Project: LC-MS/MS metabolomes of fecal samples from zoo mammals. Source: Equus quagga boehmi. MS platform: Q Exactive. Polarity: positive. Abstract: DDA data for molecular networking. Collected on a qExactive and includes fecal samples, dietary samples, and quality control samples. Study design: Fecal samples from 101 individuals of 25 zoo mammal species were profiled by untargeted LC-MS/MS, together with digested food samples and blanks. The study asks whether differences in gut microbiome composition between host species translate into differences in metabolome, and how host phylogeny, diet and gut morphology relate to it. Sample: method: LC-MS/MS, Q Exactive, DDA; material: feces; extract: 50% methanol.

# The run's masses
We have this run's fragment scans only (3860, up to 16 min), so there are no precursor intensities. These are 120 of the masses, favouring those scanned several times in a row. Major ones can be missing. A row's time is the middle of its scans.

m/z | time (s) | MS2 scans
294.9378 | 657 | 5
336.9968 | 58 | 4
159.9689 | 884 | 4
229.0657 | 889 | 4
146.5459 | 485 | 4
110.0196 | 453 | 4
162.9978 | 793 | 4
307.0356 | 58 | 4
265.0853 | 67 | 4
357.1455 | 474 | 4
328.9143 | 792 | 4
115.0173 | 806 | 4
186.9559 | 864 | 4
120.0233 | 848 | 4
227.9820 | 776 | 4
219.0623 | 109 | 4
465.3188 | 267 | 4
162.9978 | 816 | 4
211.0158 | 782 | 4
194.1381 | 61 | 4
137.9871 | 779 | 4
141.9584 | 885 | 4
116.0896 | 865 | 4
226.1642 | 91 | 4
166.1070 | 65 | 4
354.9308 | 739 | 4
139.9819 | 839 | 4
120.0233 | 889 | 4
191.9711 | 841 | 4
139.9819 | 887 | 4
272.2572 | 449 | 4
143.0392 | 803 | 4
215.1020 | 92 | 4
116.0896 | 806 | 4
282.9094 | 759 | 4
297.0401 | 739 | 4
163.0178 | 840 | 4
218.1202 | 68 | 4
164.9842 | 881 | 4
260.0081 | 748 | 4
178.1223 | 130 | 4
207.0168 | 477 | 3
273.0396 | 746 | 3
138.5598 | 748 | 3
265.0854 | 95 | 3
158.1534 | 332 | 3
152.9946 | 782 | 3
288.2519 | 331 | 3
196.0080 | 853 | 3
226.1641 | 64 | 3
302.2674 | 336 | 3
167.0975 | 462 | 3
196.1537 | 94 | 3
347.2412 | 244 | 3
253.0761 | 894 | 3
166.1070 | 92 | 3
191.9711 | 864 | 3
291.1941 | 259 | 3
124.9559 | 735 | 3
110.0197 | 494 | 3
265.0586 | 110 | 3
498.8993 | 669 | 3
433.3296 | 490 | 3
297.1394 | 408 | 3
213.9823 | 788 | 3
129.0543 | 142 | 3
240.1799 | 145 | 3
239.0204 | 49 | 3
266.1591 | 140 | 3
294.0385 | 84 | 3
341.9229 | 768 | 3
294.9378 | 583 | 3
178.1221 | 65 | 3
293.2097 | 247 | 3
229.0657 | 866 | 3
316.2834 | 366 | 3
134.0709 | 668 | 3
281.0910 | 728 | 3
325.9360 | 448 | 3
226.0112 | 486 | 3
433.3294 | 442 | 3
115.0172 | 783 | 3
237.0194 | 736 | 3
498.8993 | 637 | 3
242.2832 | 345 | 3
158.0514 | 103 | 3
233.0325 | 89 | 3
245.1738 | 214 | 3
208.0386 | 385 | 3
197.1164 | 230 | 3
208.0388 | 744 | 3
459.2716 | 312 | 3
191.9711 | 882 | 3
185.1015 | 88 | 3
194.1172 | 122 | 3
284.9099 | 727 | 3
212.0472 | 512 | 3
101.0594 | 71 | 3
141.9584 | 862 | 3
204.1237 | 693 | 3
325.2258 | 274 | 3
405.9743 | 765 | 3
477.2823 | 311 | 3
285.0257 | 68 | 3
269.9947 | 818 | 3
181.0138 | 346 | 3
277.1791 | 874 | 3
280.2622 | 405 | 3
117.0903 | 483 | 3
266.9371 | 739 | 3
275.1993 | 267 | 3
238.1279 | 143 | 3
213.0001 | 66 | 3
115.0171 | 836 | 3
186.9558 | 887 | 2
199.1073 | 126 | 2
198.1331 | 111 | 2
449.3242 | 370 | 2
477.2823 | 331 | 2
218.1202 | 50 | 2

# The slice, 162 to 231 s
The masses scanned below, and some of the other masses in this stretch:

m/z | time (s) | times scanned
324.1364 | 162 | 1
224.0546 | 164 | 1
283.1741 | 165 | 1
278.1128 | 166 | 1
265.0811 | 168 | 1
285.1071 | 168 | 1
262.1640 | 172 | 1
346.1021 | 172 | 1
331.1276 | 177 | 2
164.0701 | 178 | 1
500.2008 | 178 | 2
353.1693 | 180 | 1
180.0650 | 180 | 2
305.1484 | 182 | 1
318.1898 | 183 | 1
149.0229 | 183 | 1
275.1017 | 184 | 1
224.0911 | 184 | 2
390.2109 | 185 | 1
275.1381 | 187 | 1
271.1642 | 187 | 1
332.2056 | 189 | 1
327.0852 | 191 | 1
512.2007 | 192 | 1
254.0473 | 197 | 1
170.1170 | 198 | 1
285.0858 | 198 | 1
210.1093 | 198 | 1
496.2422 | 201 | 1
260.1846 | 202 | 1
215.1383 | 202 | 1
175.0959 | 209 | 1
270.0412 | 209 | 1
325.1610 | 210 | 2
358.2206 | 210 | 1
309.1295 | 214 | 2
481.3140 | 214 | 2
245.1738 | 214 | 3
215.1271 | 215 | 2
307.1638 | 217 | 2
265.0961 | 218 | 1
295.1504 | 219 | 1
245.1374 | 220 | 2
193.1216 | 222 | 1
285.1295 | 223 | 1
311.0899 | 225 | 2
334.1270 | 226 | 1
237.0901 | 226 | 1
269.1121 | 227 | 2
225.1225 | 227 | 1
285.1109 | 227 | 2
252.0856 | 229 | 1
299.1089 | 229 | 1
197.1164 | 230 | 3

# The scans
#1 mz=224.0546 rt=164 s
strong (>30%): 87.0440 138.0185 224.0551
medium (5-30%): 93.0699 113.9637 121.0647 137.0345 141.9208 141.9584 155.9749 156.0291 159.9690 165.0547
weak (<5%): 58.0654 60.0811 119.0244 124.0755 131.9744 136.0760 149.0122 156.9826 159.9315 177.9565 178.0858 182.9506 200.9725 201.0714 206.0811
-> Ion formula C10H10NO5+; adduct and structure open. This ion alone may not settle the call.
Annotated peaks: m/z 87.0440 C4H7O2+; m/z 93.0699 C7H9+; m/z 121.0647 C8H9O+; m/z 138.0185 C6H4NO3+ (C4H6O2 lost); m/z 156.0291 C6H6NO4+ (C4H4O lost); m/z 165.0547 C9H9O3+ (CHNO2 lost); m/z 224.0551 C10H10NO5+ precursor

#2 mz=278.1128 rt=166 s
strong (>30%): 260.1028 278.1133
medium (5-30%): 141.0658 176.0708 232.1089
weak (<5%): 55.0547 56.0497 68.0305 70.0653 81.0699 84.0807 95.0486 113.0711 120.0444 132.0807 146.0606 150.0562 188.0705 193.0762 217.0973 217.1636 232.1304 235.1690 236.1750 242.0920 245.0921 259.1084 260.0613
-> C13H16N3O4+; most likely C13H15N3O4 as [M+H]+. No structure assigned.
Annotated peaks: m/z 141.0658 C6H9N2O2+; m/z 176.0708 C10H10NO2+; m/z 232.1089 C12H14N3O2+ (CH2O2 lost); m/z 242.0920 C13H12N3O2+ (2 H2O lost); m/z 260.1028 C13H14N3O3+ (H2O lost); m/z 278.1133 C13H16N3O4+ precursor

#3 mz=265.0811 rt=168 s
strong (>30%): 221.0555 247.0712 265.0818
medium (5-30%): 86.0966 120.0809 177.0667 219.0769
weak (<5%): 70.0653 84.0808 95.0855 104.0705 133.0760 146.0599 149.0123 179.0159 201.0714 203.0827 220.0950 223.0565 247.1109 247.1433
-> Ion formula C12H13N2O5+; adduct and structure open.
Annotated peaks: m/z 120.0809 C8H10N+; m/z 177.0667 C9H9N2O2+ (C3H4O3 lost); m/z 219.0769 C11H11N2O3+ (CH2O2 lost); m/z 221.0555 C10H9N2O4+ (C2H4O lost); m/z 247.0712 C12H11N2O4+ (H2O lost); m/z 265.0818 C12H13N2O5+ precursor

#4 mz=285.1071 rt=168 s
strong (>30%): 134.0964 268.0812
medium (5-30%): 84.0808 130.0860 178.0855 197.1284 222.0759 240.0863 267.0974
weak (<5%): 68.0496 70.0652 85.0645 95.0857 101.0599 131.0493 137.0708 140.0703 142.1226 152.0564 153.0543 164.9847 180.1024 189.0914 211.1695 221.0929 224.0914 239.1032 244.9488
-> Ion formula C12H17N2O6+; adduct and structure open.
Annotated peaks: m/z 84.0808 C5H10N+; m/z 130.0860 C6H12NO2+; m/z 134.0964 C9H12N+; m/z 178.0855 C10H12NO2+; m/z 197.1284 C10H17N2O2+ (C2O4 lost); m/z 222.0759 C11H12NO4+ (CH5NO2 lost); m/z 239.1032 C11H15N2O4+ (CH2O2 lost); m/z 240.0863 C11H14NO5+ (CH3NO lost); m/z 267.0974 C12H15N2O5+ (H2O lost); m/z 268.0812 C12H14NO6+ (NH3 lost)

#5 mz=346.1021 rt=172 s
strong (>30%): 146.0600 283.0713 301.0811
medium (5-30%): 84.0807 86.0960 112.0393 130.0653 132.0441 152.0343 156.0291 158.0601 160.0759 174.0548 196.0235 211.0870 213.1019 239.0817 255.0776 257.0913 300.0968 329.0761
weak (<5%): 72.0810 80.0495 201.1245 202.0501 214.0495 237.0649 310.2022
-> Ion formula C16H16N3O6+; adduct and structure open.
Annotated peaks: m/z 84.0807 C5H10N+; m/z 112.0393 C5H6NO2+; m/z 130.0653 C9H8N+; m/z 132.0441 C8H6NO+; m/z 146.0600 C9H8NO+; m/z 152.0343 C7H6NO3+; m/z 156.0291 C6H6NO4+; m/z 158.0601 C10H8NO+; m/z 160.0759 C10H10NO+; m/z 174.0548 C10H8NO2+; m/z 196.0235 C8H6NO5+; m/z 202.0501 C11H8NO3+; m/z 211.0870 C13H11N2O+; m/z 213.1019 C13H13N2O+; m/z 239.0817 C14H11N2O2+; m/z 257.0913 C14H13N2O3+ (C2H3NO3 lost); m/z 283.0713 C15H11N2O4+ (CH5NO2 lost); m/z 300.0968 C15H14N3O4+ (CH2O2 lost); m/z 301.0811 C15H13N2O5+ (CH3NO lost); m/z 329.0761 C16H13N2O6+ (NH3 lost)

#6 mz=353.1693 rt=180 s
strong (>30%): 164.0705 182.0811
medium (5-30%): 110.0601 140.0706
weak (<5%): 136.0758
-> Ion formula C17H25N2O6+; adduct and structure open.
Annotated peaks: m/z 110.0601 C6H8NO+; m/z 140.0706 C7H10NO2+; m/z 164.0705 C9H10NO2+; m/z 182.0811 C9H12NO3+

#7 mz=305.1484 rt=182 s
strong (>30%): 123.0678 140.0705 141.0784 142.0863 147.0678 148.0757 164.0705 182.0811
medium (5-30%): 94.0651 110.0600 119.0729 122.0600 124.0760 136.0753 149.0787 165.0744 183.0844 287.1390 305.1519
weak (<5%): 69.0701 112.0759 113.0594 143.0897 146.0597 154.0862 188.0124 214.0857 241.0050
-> Tentative composition C16H21N2O4+.
Annotated peaks: m/z 94.0651 C6H8N+; m/z 110.0600 C6H8NO+; m/z 122.0600 C7H8NO+; m/z 123.0678 C7H9NO+•; m/z 124.0760 C7H10NO+; m/z 136.0753 C8H10NO+; m/z 140.0705 C7H10NO2+; m/z 142.0863 C7H12NO2+; m/z 146.0597 C9H8NO+; m/z 147.0678 C9H9NO+•; m/z 148.0757 C9H10NO+; m/z 154.0862 C8H12NO2+; m/z 164.0705 C9H10NO2+; m/z 182.0811 C9H12NO3+; m/z 287.1390 C16H19N2O3+ (H2O lost); m/z 305.1519 C16H21N2O4+ precursor

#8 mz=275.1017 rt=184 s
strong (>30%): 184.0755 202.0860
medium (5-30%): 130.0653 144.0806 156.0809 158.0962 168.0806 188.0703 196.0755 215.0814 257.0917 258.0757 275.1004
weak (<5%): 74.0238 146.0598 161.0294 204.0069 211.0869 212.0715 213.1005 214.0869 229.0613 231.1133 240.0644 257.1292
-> Level 4: C14H14N2O4 | [M+H]+.
Annotated peaks: m/z 130.0653 C9H8N+; m/z 144.0806 C10H10N+; m/z 156.0809 C11H10N+; m/z 158.0962 C11H12N+; m/z 168.0806 C12H10N+; m/z 184.0755 C12H10NO+ (C2H5NO3 lost); m/z 188.0703 C11H10NO2+ (C3H5NO2 lost); m/z 196.0755 C13H10NO+ (CH5NO3 lost); m/z 202.0860 C12H12NO2+ (C2H3NO2 lost); m/z 211.0869 C13H11N2O+ (CH2O2 + H2O lost); m/z 214.0869 C13H12NO2+ (CH3NO2 lost); m/z 215.0814 C12H11N2O2+ (C2H4O2 lost); m/z 257.0917 C14H13N2O3+ (H2O lost); m/z 258.0757 C14H12NO4+ (NH3 lost); m/z 275.1004 C14H15N2O4+ precursor

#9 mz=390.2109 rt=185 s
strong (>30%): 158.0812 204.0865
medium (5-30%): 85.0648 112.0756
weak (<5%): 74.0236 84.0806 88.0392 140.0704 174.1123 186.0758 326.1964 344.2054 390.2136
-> Ion formula C18H32NO8+; adduct and structure open.
Annotated peaks: m/z 85.0648 C5H9O+; m/z 112.0756 C6H10NO+; m/z 158.0812 C7H12NO3+; m/z 204.0865 C8H14NO5+; m/z 344.2054 C17H30NO6+ (CH2O2 lost); m/z 390.2136 C18H32NO8+ precursor

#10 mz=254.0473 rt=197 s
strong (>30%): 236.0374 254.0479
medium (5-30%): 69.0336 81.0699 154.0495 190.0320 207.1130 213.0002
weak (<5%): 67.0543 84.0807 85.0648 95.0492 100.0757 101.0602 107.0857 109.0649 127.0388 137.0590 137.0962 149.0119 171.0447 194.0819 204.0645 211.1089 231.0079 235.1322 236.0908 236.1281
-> Tentative composition C11H12NO4S+.
Annotated peaks: m/z 69.0336 C4H5O+; m/z 81.0699 C6H9+; m/z 154.0495 C7H8NO3+ (C4H4OS lost); m/z 190.0320 C10H8NOS+ (CH2O2 + H2O lost); m/z 236.0374 C11H10NO3S+ (H2O lost); m/z 254.0479 C11H12NO4S+ precursor

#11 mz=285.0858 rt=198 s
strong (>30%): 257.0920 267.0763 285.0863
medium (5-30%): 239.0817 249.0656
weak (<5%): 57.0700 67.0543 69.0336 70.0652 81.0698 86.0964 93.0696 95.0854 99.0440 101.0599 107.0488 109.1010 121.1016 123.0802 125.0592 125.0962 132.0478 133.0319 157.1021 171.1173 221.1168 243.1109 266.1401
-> C15H13N2O4+; most likely C15H12N2O4 as [M+H]+. No structure assigned.
Ranked candidates for C15H12N2O4 [M+H]+: 48% 1-(2-carboxyethyl)-3-carboxy-beta-carboline, O=C(O)CCc1nc(C(=O)O)cc2c1[nH]c1ccccc12; 52% none of these
Annotated peaks: m/z 239.0817 C14H11N2O2+ (CH2O2 lost); m/z 249.0656 C15H9N2O2+ (2 H2O lost); m/z 257.0920 C14H13N2O3+ (CO lost); m/z 267.0763 C15H11N2O3+ (H2O lost); m/z 285.0863 C15H13N2O4+ precursor

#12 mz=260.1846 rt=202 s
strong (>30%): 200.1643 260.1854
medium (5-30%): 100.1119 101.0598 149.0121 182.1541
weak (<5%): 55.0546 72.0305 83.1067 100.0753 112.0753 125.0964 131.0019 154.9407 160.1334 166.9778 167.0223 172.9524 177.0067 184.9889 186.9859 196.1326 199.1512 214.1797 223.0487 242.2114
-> Ion formula C13H26NO4+; adduct and structure open.
Annotated peaks: m/z 100.0753 C5H10NO+; m/z 100.1119 C6H14N+; m/z 101.0598 C5H9O2+; m/z 182.1541 C11H20NO+ (C2H6O3 lost); m/z 200.1643 C11H22NO2+ (C2H4O2 lost); m/z 260.1854 C13H26NO4+ precursor

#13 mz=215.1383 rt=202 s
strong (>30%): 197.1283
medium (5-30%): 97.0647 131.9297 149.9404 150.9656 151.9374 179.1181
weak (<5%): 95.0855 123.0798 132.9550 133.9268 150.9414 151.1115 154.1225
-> Tentatively Dethiobiotin, CC1NC(=O)NC1CCCCCC(=O)O or a related isomer (C10H18N2O3, [M+H]+).
Ranked candidates for C10H18N2O3 [M+H]+: 33% Dethiobiotin, CC1NC(=O)NC1CCCCCC(=O)O; 5% 6-[(4R,5R)-5-(hydroxymethyl)-2-oxoimidazolidin-4-yl]hexanal, O=CCCCCCC1NC(=O)NC1CO; 62% none of these
Annotated peaks: m/z 97.0647 C6H9O+; m/z 179.1181 C10H15N2O+ (2 H2O lost); m/z 197.1283 C10H17N2O2+ (H2O lost)

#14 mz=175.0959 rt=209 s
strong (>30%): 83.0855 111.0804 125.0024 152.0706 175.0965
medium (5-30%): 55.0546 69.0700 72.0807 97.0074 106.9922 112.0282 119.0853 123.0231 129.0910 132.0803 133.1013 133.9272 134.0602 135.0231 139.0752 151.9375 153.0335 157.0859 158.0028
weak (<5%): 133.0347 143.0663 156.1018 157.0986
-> C8H15O4+; most likely C8H14O4 as [M+H]+. No structure assigned.
Ranked candidates for C8H14O4 [M+H]+: 28% Suberic acid, O=C(O)CCCCCCC(=O)O; 72% none of these
Annotated peaks: m/z 55.0546 C4H7+; m/z 69.0700 C5H9+; m/z 83.0855 C6H11+ (C2H4O4 lost); m/z 111.0804 C7H11O+ (CH2O2 + H2O lost); m/z 129.0910 C7H13O2+ (CH2O2 lost); m/z 139.0752 C8H11O2+ (2 H2O lost); m/z 157.0859 C8H13O3+ (H2O lost); m/z 175.0965 C8H15O4+ precursor

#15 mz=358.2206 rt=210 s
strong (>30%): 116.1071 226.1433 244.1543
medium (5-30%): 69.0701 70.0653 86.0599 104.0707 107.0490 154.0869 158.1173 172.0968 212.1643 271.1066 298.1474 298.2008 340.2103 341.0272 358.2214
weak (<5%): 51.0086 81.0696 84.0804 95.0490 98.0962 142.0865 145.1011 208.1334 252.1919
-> Tentative composition C18H32NO6+.
Annotated peaks: m/z 69.0701 C5H9+; m/z 70.0653 C4H8N+; m/z 81.0696 C6H9+; m/z 86.0599 C4H8NO+; m/z 104.0707 C4H10NO2+; m/z 107.0490 C7H7O+; m/z 116.1071 C6H14NO+; m/z 142.0865 C7H12NO2+; m/z 154.0869 C8H12NO2+; m/z 158.1173 C8H16NO2+; m/z 172.0968 C8H14NO3+; m/z 208.1334 C12H18NO2+; m/z 212.1643 C12H22NO2+; m/z 226.1433 C12H20NO3+; m/z 244.1543 C12H22NO4+; m/z 298.2008 C16H28NO4+ (C2H4O2 lost); m/z 358.2214 C18H32NO6+ precursor

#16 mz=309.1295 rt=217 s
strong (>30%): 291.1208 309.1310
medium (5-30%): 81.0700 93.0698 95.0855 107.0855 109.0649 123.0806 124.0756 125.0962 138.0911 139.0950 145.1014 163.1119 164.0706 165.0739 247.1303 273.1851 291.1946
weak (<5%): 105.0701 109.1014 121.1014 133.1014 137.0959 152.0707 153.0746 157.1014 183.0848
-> C14H22NaO6+; most likely C14H22O6 as [M+Na]+. No structure assigned.
Annotated peaks: m/z 81.0700 C6H9+; m/z 93.0698 C7H9+; m/z 95.0855 C7H11+; m/z 105.0701 C8H9+; m/z 107.0855 C8H11+; m/z 109.0649 C7H9O+; m/z 109.1014 C8H13+; m/z 121.1014 C9H13+; m/z 123.0806 C8H11O+; m/z 125.0962 C8H13O+; m/z 133.1014 C10H13+; m/z 137.0959 C9H13O+; m/z 145.1014 C11H13+; m/z 157.1014 C12H13+; m/z 163.1119 C11H15O+; m/z 247.1303 C13H20NaO3+ (CH2O3 lost); m/z 291.1208 C14H20NaO5+ (H2O lost); m/z 309.1310 C14H22NaO6+ precursor

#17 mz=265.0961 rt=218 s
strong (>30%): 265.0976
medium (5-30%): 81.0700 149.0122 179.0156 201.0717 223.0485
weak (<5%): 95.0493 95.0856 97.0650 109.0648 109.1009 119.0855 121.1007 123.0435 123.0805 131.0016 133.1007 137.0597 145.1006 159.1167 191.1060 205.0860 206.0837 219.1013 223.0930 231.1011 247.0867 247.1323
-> Tentative composition C16H13N2O2+. This spectrum alone may not be enough to confirm it.

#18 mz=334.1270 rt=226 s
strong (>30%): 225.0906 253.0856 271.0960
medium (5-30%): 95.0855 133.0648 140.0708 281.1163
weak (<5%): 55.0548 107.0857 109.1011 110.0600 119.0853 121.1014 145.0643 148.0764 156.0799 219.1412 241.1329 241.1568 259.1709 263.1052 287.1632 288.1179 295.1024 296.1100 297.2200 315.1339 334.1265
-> C17H20NO6+; most likely C17H16O6 as [M+NH4]+. No structure assigned.
Annotated peaks: m/z 95.0855 C7H11+; m/z 107.0857 C8H11+; m/z 133.0648 C9H9O+; m/z 225.0906 C15H13O2+; m/z 253.0856 C16H13O3+; m/z 271.0960 C16H15O4+ (CH5NO2 lost); m/z 334.1265 C17H20NO6+ precursor

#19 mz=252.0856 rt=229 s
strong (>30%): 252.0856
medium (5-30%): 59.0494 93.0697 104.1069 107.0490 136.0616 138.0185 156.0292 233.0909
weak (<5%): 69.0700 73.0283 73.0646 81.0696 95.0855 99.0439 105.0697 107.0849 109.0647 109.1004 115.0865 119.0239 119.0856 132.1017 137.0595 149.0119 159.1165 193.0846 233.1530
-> Ion formula C12H14NO5+; adduct and structure open. This ion alone may not settle the call.
Annotated peaks: m/z 59.0494 C3H7O+; m/z 69.0700 C5H9+; m/z 73.0283 C3H5O2+; m/z 73.0646 C4H9O+; m/z 81.0696 C6H9+; m/z 93.0697 C7H9+; m/z 95.0855 C7H11+; m/z 99.0439 C5H7O2+; m/z 105.0697 C8H9+; m/z 107.0490 C7H7O+; m/z 107.0849 C8H11+; m/z 109.0647 C7H9O+; m/z 119.0856 C9H11+; m/z 137.0595 C8H9O2+; m/z 138.0185 C6H4NO3+; m/z 156.0292 C6H6NO4+ (C6H8O lost); m/z 252.0856 C12H14NO5+ precursor

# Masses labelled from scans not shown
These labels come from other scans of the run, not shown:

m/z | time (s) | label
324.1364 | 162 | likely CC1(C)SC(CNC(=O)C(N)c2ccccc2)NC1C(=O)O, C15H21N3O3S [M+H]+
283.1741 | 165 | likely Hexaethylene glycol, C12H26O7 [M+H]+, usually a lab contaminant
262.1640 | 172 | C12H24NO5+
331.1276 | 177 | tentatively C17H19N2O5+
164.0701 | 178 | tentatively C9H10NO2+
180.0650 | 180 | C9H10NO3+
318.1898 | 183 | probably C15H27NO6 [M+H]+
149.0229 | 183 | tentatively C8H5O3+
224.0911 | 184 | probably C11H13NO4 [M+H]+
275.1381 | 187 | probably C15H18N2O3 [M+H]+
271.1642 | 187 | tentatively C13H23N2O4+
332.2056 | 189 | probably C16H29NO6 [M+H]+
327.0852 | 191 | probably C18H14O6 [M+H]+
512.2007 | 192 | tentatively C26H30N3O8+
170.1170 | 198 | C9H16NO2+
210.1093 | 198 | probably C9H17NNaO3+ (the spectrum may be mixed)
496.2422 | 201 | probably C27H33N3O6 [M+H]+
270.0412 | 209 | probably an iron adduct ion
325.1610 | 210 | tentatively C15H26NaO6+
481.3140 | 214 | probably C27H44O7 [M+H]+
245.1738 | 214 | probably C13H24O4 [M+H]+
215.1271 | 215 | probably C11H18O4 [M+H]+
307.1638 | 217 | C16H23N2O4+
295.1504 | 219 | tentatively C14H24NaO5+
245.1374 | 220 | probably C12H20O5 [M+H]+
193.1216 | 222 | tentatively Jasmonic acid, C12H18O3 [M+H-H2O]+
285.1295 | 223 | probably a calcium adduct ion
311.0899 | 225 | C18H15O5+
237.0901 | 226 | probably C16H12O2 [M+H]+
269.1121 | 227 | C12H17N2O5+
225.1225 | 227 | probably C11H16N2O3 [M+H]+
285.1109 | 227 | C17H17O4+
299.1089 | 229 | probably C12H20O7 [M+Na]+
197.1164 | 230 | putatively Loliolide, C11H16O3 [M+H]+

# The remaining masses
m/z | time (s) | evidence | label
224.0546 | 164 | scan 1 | probably C10H10NO5+
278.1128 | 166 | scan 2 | probably C13H15N3O4 [M+H]+
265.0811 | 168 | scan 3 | C12H13N2O5+
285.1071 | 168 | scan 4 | C12H17N2O6+
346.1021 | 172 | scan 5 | C16H16N3O6+
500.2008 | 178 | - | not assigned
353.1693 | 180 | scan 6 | C17H25N2O6+
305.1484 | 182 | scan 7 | tentatively C16H21N2O4+
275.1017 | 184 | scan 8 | probably C14H14N2O4 [M+H]+
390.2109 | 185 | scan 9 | C18H32NO8+
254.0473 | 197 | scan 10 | tentatively C11H12NO4S+
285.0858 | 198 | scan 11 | probably C15H12N2O4 [M+H]+
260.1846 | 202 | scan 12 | C13H26NO4+
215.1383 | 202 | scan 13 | tentatively Dethiobiotin or an isomer, C10H18N2O3 [M+H]+
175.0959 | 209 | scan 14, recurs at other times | probably C8H14O4 [M+H]+ (perhaps background, or a peak's tail)
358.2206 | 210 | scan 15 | tentatively C18H32NO6+
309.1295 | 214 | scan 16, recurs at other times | probably C14H22O6 [M+Na]+ (perhaps background, or a peak's tail)
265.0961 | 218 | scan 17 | tentatively C16H13N2O2+
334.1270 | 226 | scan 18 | probably C17H16O6 [M+NH4]+
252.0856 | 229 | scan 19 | probably C12H14NO5+